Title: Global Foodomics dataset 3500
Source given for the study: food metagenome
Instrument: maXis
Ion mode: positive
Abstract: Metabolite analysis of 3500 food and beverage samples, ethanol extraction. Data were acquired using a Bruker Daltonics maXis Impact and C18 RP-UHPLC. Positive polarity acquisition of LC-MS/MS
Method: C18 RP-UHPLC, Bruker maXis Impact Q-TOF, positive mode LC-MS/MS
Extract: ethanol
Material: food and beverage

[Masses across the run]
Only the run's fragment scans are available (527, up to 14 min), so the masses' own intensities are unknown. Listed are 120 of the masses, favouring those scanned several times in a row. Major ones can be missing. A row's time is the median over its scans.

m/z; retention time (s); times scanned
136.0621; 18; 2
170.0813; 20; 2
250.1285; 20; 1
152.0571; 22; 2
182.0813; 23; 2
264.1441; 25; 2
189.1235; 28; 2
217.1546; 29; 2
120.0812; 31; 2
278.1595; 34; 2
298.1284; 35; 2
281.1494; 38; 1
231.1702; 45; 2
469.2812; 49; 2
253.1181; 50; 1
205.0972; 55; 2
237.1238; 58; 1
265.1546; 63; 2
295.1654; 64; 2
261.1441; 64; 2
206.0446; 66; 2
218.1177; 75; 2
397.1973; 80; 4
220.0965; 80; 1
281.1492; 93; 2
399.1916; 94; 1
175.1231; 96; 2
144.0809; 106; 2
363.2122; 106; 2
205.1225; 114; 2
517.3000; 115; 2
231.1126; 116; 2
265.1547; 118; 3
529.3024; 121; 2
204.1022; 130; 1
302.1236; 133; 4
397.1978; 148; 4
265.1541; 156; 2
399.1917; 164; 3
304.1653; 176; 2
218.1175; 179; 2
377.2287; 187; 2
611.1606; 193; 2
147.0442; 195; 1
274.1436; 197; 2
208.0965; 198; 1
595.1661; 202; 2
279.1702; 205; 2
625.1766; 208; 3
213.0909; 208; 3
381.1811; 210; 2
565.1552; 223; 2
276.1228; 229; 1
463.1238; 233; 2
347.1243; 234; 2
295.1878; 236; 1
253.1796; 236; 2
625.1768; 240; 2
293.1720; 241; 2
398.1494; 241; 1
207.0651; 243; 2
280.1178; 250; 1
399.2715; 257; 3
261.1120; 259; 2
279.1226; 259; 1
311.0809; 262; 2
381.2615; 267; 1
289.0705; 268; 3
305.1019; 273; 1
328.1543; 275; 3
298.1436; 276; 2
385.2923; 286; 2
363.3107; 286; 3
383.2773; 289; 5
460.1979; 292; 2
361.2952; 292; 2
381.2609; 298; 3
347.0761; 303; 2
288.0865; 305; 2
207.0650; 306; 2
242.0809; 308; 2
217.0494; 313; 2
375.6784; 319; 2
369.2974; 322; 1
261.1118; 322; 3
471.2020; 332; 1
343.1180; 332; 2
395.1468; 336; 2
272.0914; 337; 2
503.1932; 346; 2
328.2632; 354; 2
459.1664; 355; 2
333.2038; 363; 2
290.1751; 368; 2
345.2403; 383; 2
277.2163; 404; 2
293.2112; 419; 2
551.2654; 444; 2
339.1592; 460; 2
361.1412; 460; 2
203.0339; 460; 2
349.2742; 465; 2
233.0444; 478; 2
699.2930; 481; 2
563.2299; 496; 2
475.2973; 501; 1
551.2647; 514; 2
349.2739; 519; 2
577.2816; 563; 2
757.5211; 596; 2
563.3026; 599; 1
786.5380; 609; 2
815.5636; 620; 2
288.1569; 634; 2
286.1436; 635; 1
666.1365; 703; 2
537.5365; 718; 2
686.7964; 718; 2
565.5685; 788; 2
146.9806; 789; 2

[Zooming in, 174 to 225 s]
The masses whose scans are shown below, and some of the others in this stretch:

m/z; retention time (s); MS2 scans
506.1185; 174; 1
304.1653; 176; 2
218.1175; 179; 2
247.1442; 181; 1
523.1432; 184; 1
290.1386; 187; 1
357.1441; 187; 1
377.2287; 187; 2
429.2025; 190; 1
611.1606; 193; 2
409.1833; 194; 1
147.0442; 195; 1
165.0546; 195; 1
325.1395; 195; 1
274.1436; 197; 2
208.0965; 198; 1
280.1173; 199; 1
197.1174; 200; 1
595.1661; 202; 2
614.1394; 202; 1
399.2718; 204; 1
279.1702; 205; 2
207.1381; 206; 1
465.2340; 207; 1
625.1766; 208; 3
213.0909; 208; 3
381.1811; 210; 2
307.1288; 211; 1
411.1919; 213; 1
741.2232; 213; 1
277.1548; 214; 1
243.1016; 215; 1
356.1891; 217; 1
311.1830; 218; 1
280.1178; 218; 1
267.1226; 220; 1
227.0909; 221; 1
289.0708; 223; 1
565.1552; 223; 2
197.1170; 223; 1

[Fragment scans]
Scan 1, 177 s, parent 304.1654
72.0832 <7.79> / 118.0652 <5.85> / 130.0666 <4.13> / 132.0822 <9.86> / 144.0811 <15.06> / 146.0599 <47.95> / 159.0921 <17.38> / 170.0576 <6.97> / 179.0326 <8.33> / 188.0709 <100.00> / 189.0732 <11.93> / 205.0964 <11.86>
Tentatively Val-trp, CC(C)C(N)C(=O)NC(Cc1c[nH]c2ccccc12)C(=O)O or a related isomer (C16H21N3O3, [M+H]+). Class: Carboxylic acids and derivatives.
Peak assignments: 118.0652 C8H8N+; 144.0811 C10H10N+; 146.0599 C9H8NO+; 159.0921 C10H11N2+; 188.0709 C11H10NO2+

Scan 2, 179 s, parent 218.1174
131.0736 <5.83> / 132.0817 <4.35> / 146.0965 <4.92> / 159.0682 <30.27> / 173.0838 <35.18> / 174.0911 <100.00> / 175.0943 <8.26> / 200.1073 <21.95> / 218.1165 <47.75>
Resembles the [M]+ spectrum of Pycnarrhine (COc1cc2c(cc1O)C=[N+](C)CC2, m/z 192.1019); the precursor differs by +C2H2. That gives C13H16NO2+. Treat the relationship as a lead only.
Peak assignments: 132.0817 C9H10N+; 146.0965 C10H12N+; 159.0682 C10H9NO+•; 173.0838 C11H11NO+•; 174.0911 C11H12NO+; 218.1165 C13H16NO2+ (precursor)

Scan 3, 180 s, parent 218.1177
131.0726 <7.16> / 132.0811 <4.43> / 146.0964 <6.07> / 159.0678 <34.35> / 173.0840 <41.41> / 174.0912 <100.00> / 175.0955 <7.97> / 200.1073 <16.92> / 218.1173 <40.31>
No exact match. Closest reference: Pycnarrhine, COc1cc2c(cc1O)C=[N+](C)CC2 ([M]+ 192.1019), shifted by +26.0157 (+C2H2). That gives C13H16NO2+. Probably C2H2 more (two carbons and a double bond); the site is not known. Treat the relationship as a lead only.
Peak assignments: 132.0811 C9H10N+; 146.0964 C10H12N+; 159.0678 C10H9NO+•; 173.0840 C11H11NO+•; 174.0912 C11H12NO+; 218.1173 C13H16NO2+ (precursor)

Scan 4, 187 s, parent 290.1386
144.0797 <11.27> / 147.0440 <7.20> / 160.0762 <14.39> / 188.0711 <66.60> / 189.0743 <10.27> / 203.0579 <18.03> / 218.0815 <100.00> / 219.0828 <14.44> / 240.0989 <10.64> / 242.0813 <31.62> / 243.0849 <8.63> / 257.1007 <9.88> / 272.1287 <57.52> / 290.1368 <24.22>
C16H20NO4+; most likely C16H19NO4 as [M+H]+. No structure assigned. Class: Quinolines and derivatives.
Possible structures for C16H19NO4 [M+H]+ (probability): Balfourodine, COc1cccc2c(=O)c3c(n(C)c12)OC(C(C)(C)O)C3: 12%; COc1cccc2c3c(c(=O)n(C)c12)CC(C(C)(C)O)O3: 12%; COc1c2c(nc3c(OC)cccc13)OC(C)(C)C(O)C2: 7%; COc1c2c(nc3c(OC)cccc13)OC(C(C)(C)O)C2: 4%; something else: 65%
Peak assignments: 147.0440 C9H7O2+; 160.0762 C10H10NO+; 188.0711 C11H10NO2+; 203.0579 C11H9NO3+•; 218.0815 C12H12NO3+; 242.0813 C14H12NO3+; 272.1287 C16H18NO3+; 290.1368 C16H20NO4+ (precursor)

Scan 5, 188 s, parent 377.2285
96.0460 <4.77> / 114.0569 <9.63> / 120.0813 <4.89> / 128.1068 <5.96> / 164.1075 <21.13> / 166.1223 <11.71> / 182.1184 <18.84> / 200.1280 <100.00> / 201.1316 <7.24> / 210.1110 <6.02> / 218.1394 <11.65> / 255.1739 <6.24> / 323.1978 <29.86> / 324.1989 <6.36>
C17H33N2O7+; most likely C17H32N2O7 as [M+H]+. No structure assigned.
Peak assignments: 120.0813 C8H10N+; 128.1068 C7H14NO+; 164.1075 C10H14NO+; 166.1223 C10H16NO+; 182.1184 C10H16NO2+; 200.1280 C10H18NO3+; 218.1394 C10H20NO4+; 323.1978 C17H27N2O4+

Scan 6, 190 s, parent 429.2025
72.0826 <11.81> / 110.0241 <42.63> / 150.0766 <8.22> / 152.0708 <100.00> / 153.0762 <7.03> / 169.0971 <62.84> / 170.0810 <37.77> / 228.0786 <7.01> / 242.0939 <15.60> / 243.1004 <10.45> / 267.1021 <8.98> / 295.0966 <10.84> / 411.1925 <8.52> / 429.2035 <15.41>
C23H29N2O6+; most likely C23H28N2O6 as [M+H]+. No structure assigned.
Peak assignments: 110.0241 C5H4NO2+; 150.0766 C5H12NO4+; 152.0708 C8H10NO2+; 169.0971 C8H13N2O2+; 170.0810 C8H12NO3+; 242.0939 C15H14O3+•; 267.1021 C17H15O3+; 295.0966 C18H15O4+; 411.1925 C23H27N2O5+; 429.2035 C23H29N2O6+ (precursor)

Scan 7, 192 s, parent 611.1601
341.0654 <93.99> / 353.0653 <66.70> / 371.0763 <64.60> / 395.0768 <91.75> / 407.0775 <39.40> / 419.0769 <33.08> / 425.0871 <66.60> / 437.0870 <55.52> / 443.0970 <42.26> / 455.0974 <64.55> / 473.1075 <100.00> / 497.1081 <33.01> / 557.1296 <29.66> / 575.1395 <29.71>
Ion formula C27H31O16+; adduct and structure open.
Peak assignments: 341.0654 C18H13O7+; 353.0653 C19H13O7+; 371.0763 C19H15O8+; 443.0970 C22H19O10+; 473.1075 C23H21O11+; 497.1081 C25H21O11+; 557.1296 C27H25O13+; 575.1395 C27H27O14+

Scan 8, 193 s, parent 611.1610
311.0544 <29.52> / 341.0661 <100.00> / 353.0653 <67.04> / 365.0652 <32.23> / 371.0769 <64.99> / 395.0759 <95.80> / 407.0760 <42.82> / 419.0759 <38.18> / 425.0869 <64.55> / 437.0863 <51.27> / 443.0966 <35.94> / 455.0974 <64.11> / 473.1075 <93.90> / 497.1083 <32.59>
Ion formula C27H31O16+; adduct and structure open.

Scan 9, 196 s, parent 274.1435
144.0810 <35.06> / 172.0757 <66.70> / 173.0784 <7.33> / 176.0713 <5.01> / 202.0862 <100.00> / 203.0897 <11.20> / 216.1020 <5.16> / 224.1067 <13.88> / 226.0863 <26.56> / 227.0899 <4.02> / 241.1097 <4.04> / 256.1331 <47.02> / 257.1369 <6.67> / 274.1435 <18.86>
C16H20NO3+; most likely C16H19NO3 as [M+H]+. No structure assigned. Class: Quinolines and derivatives.
Possible structures (probability): COc1c(CC2OC2(C)C)c(=O)n(C)c2ccccc12 as [M+H]+: 14%; Edulinine, COc1c(CC(O)C(C)(C)O)c(=O)n(C)c2ccccc12 as [M+H-H2O]+: 11%; Orijanone, COc1c(CC(=O)C(C)C)c(=O)n(C)c2ccccc12 as [M+H]+: 11%; COc1c2c(nc3c(C)cccc13)OC(C(C)(C)O)C2 as [M+H]+ (in silico): 6%; something else: 58%
Peak assignments: 144.0810 C10H10N+; 172.0757 C11H10NO+; 176.0713 C10H10NO2+; 202.0862 C12H12NO2+; 216.1020 C13H14NO2+; 224.1067 C15H14NO+; 226.0863 C14H12NO2+; 256.1331 C16H18NO2+; 274.1435 C16H20NO3+ (precursor)

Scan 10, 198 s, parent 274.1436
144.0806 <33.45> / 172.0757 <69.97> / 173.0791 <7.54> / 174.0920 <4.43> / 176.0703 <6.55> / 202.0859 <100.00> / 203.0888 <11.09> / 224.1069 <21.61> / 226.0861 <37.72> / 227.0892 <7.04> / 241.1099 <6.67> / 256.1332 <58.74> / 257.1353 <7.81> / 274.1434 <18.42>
C16H20NO3+; most likely C16H19NO3 as [M+H]+. No structure assigned. Class: Quinolines and derivatives.
Possible structures (probability): COc1c(CC2OC2(C)C)c(=O)n(C)c2ccccc12 as [M+H]+: 14%; Edulinine, COc1c(CC(O)C(C)(C)O)c(=O)n(C)c2ccccc12 as [M+H-H2O]+: 11%; Orijanone, COc1c(CC(=O)C(C)C)c(=O)n(C)c2ccccc12 as [M+H]+: 11%; COc1c2c(nc3c(C)cccc13)OC(C(C)(C)O)C2 as [M+H]+ (in silico): 6%; something else: 58%
Peak assignments: 144.0806 C10H10N+; 172.0757 C11H10NO+; 174.0920 C11H12NO+; 176.0703 C10H10NO2+; 202.0859 C12H12NO2+; 224.1069 C15H14NO+; 226.0861 C14H12NO2+; 256.1332 C16H18NO2+; 274.1434 C16H20NO3+ (precursor)

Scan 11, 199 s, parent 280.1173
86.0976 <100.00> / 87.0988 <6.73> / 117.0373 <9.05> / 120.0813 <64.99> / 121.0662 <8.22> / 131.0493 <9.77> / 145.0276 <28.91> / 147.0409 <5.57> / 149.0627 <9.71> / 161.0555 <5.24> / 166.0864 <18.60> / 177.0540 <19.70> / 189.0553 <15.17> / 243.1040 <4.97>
Losses from the precursor: C3H9NO2 to 189.0553. By mass alone: 120.0813 C8H10N+. Commonly read as 120.0813 (phenylalanine immonium), though other structures fit.

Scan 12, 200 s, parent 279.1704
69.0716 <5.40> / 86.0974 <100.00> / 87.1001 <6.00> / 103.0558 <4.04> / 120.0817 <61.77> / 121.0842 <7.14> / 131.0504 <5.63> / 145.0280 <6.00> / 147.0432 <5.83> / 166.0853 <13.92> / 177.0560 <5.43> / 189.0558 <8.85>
Tentatively H-Leu-Phe-OH, CC(C)CC(N)C(=O)NC(Cc1ccccc1)C(=O)O or a related isomer (C15H22N2O3, [M+H]+). Class: Carboxylic acids and derivatives. This scan alone may not settle the call.
Possible structures for C15H22N2O3 [M+H]+ (probability): H-Leu-Phe-OH, CC(C)CC(N)C(=O)NC(Cc1ccccc1)C(=O)O: 24%; H-Ile-Phe, CCC(C)C(N)C(=O)NC(Cc1ccccc1)C(=O)O: 8%; something else: 68%
Peak assignments: 86.0974 C5H12N+; 120.0817 C8H10N+; 145.0280 C9H5O2+

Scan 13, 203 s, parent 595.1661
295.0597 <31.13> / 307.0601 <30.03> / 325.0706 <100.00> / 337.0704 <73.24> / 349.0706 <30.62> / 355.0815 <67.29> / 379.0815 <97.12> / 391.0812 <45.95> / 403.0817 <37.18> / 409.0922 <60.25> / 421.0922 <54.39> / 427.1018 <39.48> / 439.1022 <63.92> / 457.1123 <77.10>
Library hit: Vicenin 2; C27H30O15; [M+H]+; O=c1cc(-c2ccc(O)cc2)oc2c(C3OC(CO)C(O)C(O)C3O)c(O)c(C3OC(CO)C(O)C(O)C3O)c(O)c12. Alternative with the same formula: 5,7-dihydroxy-3-(4-hydroxyphenyl)-6,8-bis[3,4,5-trihydroxy-6-(hydroxymethyl)oxan-2-yl]chromen-4-one (O=c1c(-c2ccc(O)cc2)coc2c(C3OC(CO)C(O)C(O)C3O)c(O)c(C3OC(CO)C(O)C(O)C3O)c(O)c12).
Peak assignments: 295.0597 C17H11O5+; 307.0601 C18H11O5+; 325.0706 C18H13O6+; 337.0704 C19H13O6+; 355.0815 C19H15O7+; 427.1018 C22H19O9+; 457.1123 C23H21O10+

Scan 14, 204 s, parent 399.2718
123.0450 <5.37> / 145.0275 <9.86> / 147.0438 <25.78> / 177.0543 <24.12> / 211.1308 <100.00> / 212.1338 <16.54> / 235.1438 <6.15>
Tentative composition C20H40NaO6+.
Peak assignments: 123.0450 C7H7O2+; 211.1308 C10H20NaO3+

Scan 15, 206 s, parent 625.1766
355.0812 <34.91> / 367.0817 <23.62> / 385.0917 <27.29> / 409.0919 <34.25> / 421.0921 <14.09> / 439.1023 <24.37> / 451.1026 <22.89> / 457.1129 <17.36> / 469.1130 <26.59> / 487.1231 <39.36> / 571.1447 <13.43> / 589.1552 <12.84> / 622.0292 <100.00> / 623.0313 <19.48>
Ion formula C28H33O16+; adduct and structure open. Much of the strong signal is not assigned to this ion.

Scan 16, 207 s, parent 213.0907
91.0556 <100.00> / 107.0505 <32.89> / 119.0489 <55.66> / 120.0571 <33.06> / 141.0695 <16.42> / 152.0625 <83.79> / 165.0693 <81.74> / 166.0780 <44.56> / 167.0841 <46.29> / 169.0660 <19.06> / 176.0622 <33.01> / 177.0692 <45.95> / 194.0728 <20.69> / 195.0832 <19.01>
Tentative composition C14H13O2+. The call may need more than this one scan.
Peak assignments: 119.0489 C8H7O+; 120.0571 C8H8O+•; 141.0695 C11H9+; 152.0625 C12H8+•; 165.0693 C13H9+; 166.0780 C13H10+•; 169.0660 C12H9O+; 176.0622 C14H8+•; 177.0692 C14H9+; 194.0728 C14H10O+•

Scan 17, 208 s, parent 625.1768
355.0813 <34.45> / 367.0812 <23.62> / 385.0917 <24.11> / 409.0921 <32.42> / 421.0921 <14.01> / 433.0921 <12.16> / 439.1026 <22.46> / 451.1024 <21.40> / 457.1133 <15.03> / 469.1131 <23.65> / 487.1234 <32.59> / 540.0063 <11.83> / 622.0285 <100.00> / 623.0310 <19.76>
Ion formula C28H33O16+; adduct and structure open. Much of the strong signal is not assigned to this ion.

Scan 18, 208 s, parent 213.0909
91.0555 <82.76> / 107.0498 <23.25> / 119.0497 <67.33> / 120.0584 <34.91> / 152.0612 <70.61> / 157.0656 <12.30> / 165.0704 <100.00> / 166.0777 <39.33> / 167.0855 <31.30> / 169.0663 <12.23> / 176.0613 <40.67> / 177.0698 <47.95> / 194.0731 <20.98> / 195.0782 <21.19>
C14H13O2+; most likely C14H12O2 as [M+H]+. No structure assigned.
Possible structures for C14H12O2 [M+H]+ (probability): 3-[(E)-2-(4-hydroxyphenyl)ethenyl]phenol, Oc1ccc(C=Cc2cccc(O)c2)cc1: 8%; stilbene-4,4'-diol, Oc1ccc(C=Cc2ccc(O)cc2)cc1: 7%; something else: 85%
Peak assignments: 107.0498 C7H7O+; 119.0497 C8H7O+; 157.0656 C11H9O+; 165.0704 C13H9+; 166.0777 C13H10+•; 167.0855 C13H11+; 177.0698 C14H9+; 194.0731 C14H10O+•

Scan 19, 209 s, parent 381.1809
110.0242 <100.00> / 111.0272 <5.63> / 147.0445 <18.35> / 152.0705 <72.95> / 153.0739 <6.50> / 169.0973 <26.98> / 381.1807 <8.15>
C22H25N2O4+; most likely C22H24N2O4 as [M+H]+. No structure assigned.
Peak assignments: 110.0242 C5H4NO2+; 147.0445 C9H7O2+; 152.0705 C8H10NO2+; 169.0973 C8H13N2O2+; 381.1807 C22H25N2O4+ (precursor)

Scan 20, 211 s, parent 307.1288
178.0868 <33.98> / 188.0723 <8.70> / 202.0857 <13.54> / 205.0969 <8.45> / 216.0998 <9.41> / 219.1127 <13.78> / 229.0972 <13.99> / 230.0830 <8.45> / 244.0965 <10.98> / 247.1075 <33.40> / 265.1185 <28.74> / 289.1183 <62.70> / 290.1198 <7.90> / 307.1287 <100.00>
Ion formula C15H19N2O5+; adduct and structure open.
Peak assignments: 178.0868 C10H12NO2+; 202.0857 C12H12NO2+; 205.0969 C11H13N2O2+; 219.1127 C12H15N2O2+; 229.0972 C13H13N2O2+; 244.0965 C14H14NO3+; 247.1075 C13H15N2O3+; 265.1185 C13H17N2O4+; 289.1183 C15H17N2O4+; 307.1287 C15H19N2O5+ (precursor)

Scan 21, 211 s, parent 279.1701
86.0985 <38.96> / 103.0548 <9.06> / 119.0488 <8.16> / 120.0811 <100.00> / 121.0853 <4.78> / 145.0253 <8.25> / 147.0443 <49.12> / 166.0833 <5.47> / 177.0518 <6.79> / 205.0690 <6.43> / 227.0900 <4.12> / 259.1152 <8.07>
C15H23N2O3+; most likely C15H22N2O3 as [M+H]+. No structure assigned. Class: Carboxylic acids and derivatives.
Possible structures for C15H22N2O3 [M+H]+ (probability): H-Leu-Phe-OH, CC(C)CC(N)C(=O)NC(Cc1ccccc1)C(=O)O: 13%; H-Ile-Phe, CCC(C)C(N)C(=O)NC(Cc1ccccc1)C(=O)O: 4%; H-Phe-Leu-OH, CC(C)CC(NC(=O)C(N)Cc1ccccc1)C(=O)O: 3%; something else: 80%
Peak assignments: 103.0548 C8H7+; 119.0488 C8H7O+; 120.0811 C8H10N+; 147.0443 C9H7O2+

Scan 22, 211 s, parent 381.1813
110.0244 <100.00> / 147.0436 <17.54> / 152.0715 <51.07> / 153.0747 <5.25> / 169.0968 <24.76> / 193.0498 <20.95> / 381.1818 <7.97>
C22H25N2O4+; most likely C22H24N2O4 as [M+H]+. No structure assigned.
Peak assignments: 110.0244 C5H4NO2+; 147.0436 C9H7O2+; 152.0715 C8H10NO2+; 169.0968 C8H13N2O2+; 193.0498 C10H9O4+; 381.1818 C22H25N2O4+ (precursor)

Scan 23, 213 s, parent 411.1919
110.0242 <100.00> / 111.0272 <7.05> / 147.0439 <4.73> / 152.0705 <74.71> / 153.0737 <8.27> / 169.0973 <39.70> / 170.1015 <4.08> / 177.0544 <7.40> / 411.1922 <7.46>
C23H27N2O5+; most likely C23H26N2O5 as [M+H]+. No structure assigned.
Peak assignments: 110.0242 C5H4NO2+; 147.0439 C9H7O2+; 152.0705 C8H10NO2+; 169.0973 C8H13N2O2+; 177.0544 C10H9O3+; 411.1922 C23H27N2O5+ (precursor)

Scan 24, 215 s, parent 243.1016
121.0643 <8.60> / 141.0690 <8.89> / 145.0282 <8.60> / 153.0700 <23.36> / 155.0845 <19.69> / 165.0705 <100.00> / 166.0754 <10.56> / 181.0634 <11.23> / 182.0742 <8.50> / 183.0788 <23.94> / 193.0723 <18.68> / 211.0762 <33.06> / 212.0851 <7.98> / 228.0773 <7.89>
Tentative composition C15H15O3+. Another ion of the same compound would help confirm this.
Peak assignments: 121.0643 C8H9O+; 145.0282 C9H5O2+; 153.0700 C12H9+; 165.0705 C13H9+; 211.0762 C14H11O2+

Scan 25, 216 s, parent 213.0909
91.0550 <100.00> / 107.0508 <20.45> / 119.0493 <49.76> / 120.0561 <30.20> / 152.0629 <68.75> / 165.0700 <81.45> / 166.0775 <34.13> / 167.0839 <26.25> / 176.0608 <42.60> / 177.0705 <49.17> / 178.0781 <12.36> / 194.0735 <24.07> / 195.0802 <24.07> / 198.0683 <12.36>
C14H13O2+; most likely C14H12O2 as [M+H]+. No structure assigned.
Possible structures for C14H12O2 [M+H]+ (probability): 3-[(E)-2-(4-hydroxyphenyl)ethenyl]phenol, Oc1ccc(C=Cc2cccc(O)c2)cc1: 8%; stilbene-4,4'-diol, Oc1ccc(C=Cc2ccc(O)cc2)cc1: 7%; something else: 85%
Peak assignments: 91.0550 C7H7+; 119.0493 C8H7O+; 152.0629 C12H8+•; 165.0700 C13H9+; 166.0775 C13H10+•; 177.0705 C14H9+; 178.0781 C14H10+•; 194.0735 C14H10O+•; 195.0802 C14H11O+; 198.0683 C13H10O2+•

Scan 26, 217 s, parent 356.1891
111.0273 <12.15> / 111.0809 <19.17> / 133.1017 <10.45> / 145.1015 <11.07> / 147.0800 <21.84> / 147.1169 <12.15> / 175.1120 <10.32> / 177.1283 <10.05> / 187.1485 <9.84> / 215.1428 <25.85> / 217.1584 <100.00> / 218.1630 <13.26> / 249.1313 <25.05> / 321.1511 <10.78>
Ion formula C18H30NO4S+; adduct and structure open.
Peak assignments: 111.0273 C6H7S+; 111.0809 C7H11O+; 133.1017 C10H13+; 145.1015 C11H13+; 147.0800 C10H11O+; 147.1169 C11H15+; 175.1120 C12H15O+; 177.1283 C12H17O+; 187.1485 C14H19+; 215.1428 C15H19O+; 217.1584 C15H21O+; 249.1313 C15H21OS+

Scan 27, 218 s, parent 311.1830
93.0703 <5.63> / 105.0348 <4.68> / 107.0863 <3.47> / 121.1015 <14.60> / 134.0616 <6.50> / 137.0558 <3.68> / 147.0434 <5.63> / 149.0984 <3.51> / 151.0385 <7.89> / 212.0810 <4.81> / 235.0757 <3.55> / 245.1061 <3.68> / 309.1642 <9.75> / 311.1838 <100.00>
By mass alone: 121.1015 C9H13+, 93.0703 C7H9+.

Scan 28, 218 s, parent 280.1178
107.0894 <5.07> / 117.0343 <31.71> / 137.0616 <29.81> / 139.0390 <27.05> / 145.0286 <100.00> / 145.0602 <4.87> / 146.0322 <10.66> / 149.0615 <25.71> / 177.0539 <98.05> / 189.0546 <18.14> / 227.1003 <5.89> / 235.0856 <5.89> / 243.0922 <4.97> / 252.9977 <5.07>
Losses from the precursor: C3H9NO2 to 189.0546. By mass alone: 139.0390 C7H7O3+.

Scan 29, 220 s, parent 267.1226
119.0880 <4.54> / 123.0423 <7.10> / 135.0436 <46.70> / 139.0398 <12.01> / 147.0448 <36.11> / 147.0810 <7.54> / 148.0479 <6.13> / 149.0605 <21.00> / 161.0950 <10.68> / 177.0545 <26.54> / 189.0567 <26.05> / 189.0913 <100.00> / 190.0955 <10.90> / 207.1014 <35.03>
C14H19O5+; most likely C14H18O5 as [M+H]+. No structure assigned. Class: Coumarans.
Possible structures for C14H18O5 [M+H]+ (probability): CC(C)(O)C1Cc2c(ccc(CCC(=O)O)c2O)O1: 33%; CC1(C)Oc2cc(O)c(CCC(=O)O)cc2CC1O: 8%; CC(C)(O)C1Cc2ccc(CCC(=O)O)c(O)c2O1: 5%; CC(C)(O)C1Cc2cc(CCC(=O)O)c(O)cc2O1 (in silico): 4%; something else: 50%
Peak assignments: 135.0436 C8H7O2+; 139.0398 C7H7O3+; 147.0448 C9H7O2+; 147.0810 C10H11O+; 149.0605 C9H9O2+; 177.0545 C10H9O3+; 189.0913 C12H13O2+; 207.1014 C12H15O3+

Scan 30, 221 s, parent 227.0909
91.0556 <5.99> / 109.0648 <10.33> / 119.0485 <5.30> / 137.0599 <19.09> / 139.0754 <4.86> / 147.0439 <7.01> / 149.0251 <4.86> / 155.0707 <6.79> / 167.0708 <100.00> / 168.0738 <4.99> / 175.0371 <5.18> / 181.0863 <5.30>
C11H15O5+; most likely C11H14O5 as [M+H]+. No structure assigned.
Peak assignments: 109.0648 C7H9O+; 119.0485 C8H7O+; 137.0599 C8H9O2+; 139.0754 C8H11O2+; 147.0439 C9H7O2+; 155.0707 C8H11O3+; 167.0708 C9H11O3+; 181.0863 C10H13O3+

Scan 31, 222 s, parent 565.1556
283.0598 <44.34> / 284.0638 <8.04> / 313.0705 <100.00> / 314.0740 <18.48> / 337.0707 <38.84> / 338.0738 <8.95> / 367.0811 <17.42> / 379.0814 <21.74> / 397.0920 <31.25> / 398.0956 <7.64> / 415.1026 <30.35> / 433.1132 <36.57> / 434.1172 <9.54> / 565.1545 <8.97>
C26H29O14+; most likely C26H28O14 as [M+H]+. No structure assigned.
Possible structures for C26H28O14 [M+H]+ (probability): O=c1cc(-c2ccc(O)cc2)oc2c(C3OC(CO)C(O)C(O)C3OC3OCC(O)C(O)C3O)c(O)cc(O)c12: 34%; Isovitexin 2''-O-arabinoside, O=c1cc(-c2ccc(O)cc2)oc2cc(O)c(C3OC(CO)C(O)C(O)C3OC3OCC(O)C(O)C3O)c(O)c12: 13%; something else: 53%
Peak assignments: 283.0598 C16H11O5+; 313.0705 C17H13O6+; 337.0707 C19H13O6+; 367.0811 C20H15O7+; 397.0920 C21H17O8+; 415.1026 C21H19O9+; 433.1132 C21H21O10+; 565.1545 C26H29O14+ (precursor)

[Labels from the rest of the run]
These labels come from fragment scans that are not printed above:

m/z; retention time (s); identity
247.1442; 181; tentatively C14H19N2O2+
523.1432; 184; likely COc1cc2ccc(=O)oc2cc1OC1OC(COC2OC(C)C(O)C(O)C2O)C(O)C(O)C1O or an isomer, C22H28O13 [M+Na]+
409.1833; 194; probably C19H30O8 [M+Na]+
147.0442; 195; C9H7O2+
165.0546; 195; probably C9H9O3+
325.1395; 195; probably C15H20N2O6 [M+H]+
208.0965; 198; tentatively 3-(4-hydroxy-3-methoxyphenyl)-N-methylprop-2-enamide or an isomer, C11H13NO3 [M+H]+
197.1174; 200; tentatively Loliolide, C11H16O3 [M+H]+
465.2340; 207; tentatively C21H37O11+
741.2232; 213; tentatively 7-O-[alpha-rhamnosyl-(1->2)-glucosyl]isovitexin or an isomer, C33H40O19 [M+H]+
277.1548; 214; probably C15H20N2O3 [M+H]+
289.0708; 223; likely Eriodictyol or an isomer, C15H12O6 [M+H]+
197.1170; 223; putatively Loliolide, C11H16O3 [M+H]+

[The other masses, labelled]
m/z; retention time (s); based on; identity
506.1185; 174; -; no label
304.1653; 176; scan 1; tentatively Val-trp or an isomer, C16H21N3O3 [M+H]+
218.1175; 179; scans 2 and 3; C13H16NO2+
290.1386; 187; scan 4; probably C16H19NO4 [M+H]+
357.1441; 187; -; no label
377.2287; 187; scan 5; probably C17H32N2O7 [M+H]+
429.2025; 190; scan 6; probably C23H28N2O6 [M+H]+
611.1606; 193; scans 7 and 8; C27H31O16+
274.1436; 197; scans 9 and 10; probably C16H19NO3 [M+H]+
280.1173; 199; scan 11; no label
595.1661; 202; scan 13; putatively Vicenin 2 or an isomer, C27H30O15 [M+H]+
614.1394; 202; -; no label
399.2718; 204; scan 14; tentatively C20H40NaO6+
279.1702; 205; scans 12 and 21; tentatively H-Leu-Phe-OH or an isomer, C15H22N2O3 [M+H]+
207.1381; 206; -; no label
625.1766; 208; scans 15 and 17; probably C28H33O16+ (the spectrum may be mixed)
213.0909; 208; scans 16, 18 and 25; probably C14H12O2 [M+H]+
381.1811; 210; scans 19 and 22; probably C22H24N2O4 [M+H]+
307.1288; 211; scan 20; C15H19N2O5+
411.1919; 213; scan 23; probably C23H26N2O5 [M+H]+
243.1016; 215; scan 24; tentatively C15H15O3+
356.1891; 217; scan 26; C18H30NO4S+
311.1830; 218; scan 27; no label
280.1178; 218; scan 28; no label
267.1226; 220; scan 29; probably C14H18O5 [M+H]+
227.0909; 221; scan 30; probably C11H14O5 [M+H]+
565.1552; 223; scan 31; probably C26H28O14 [M+H]+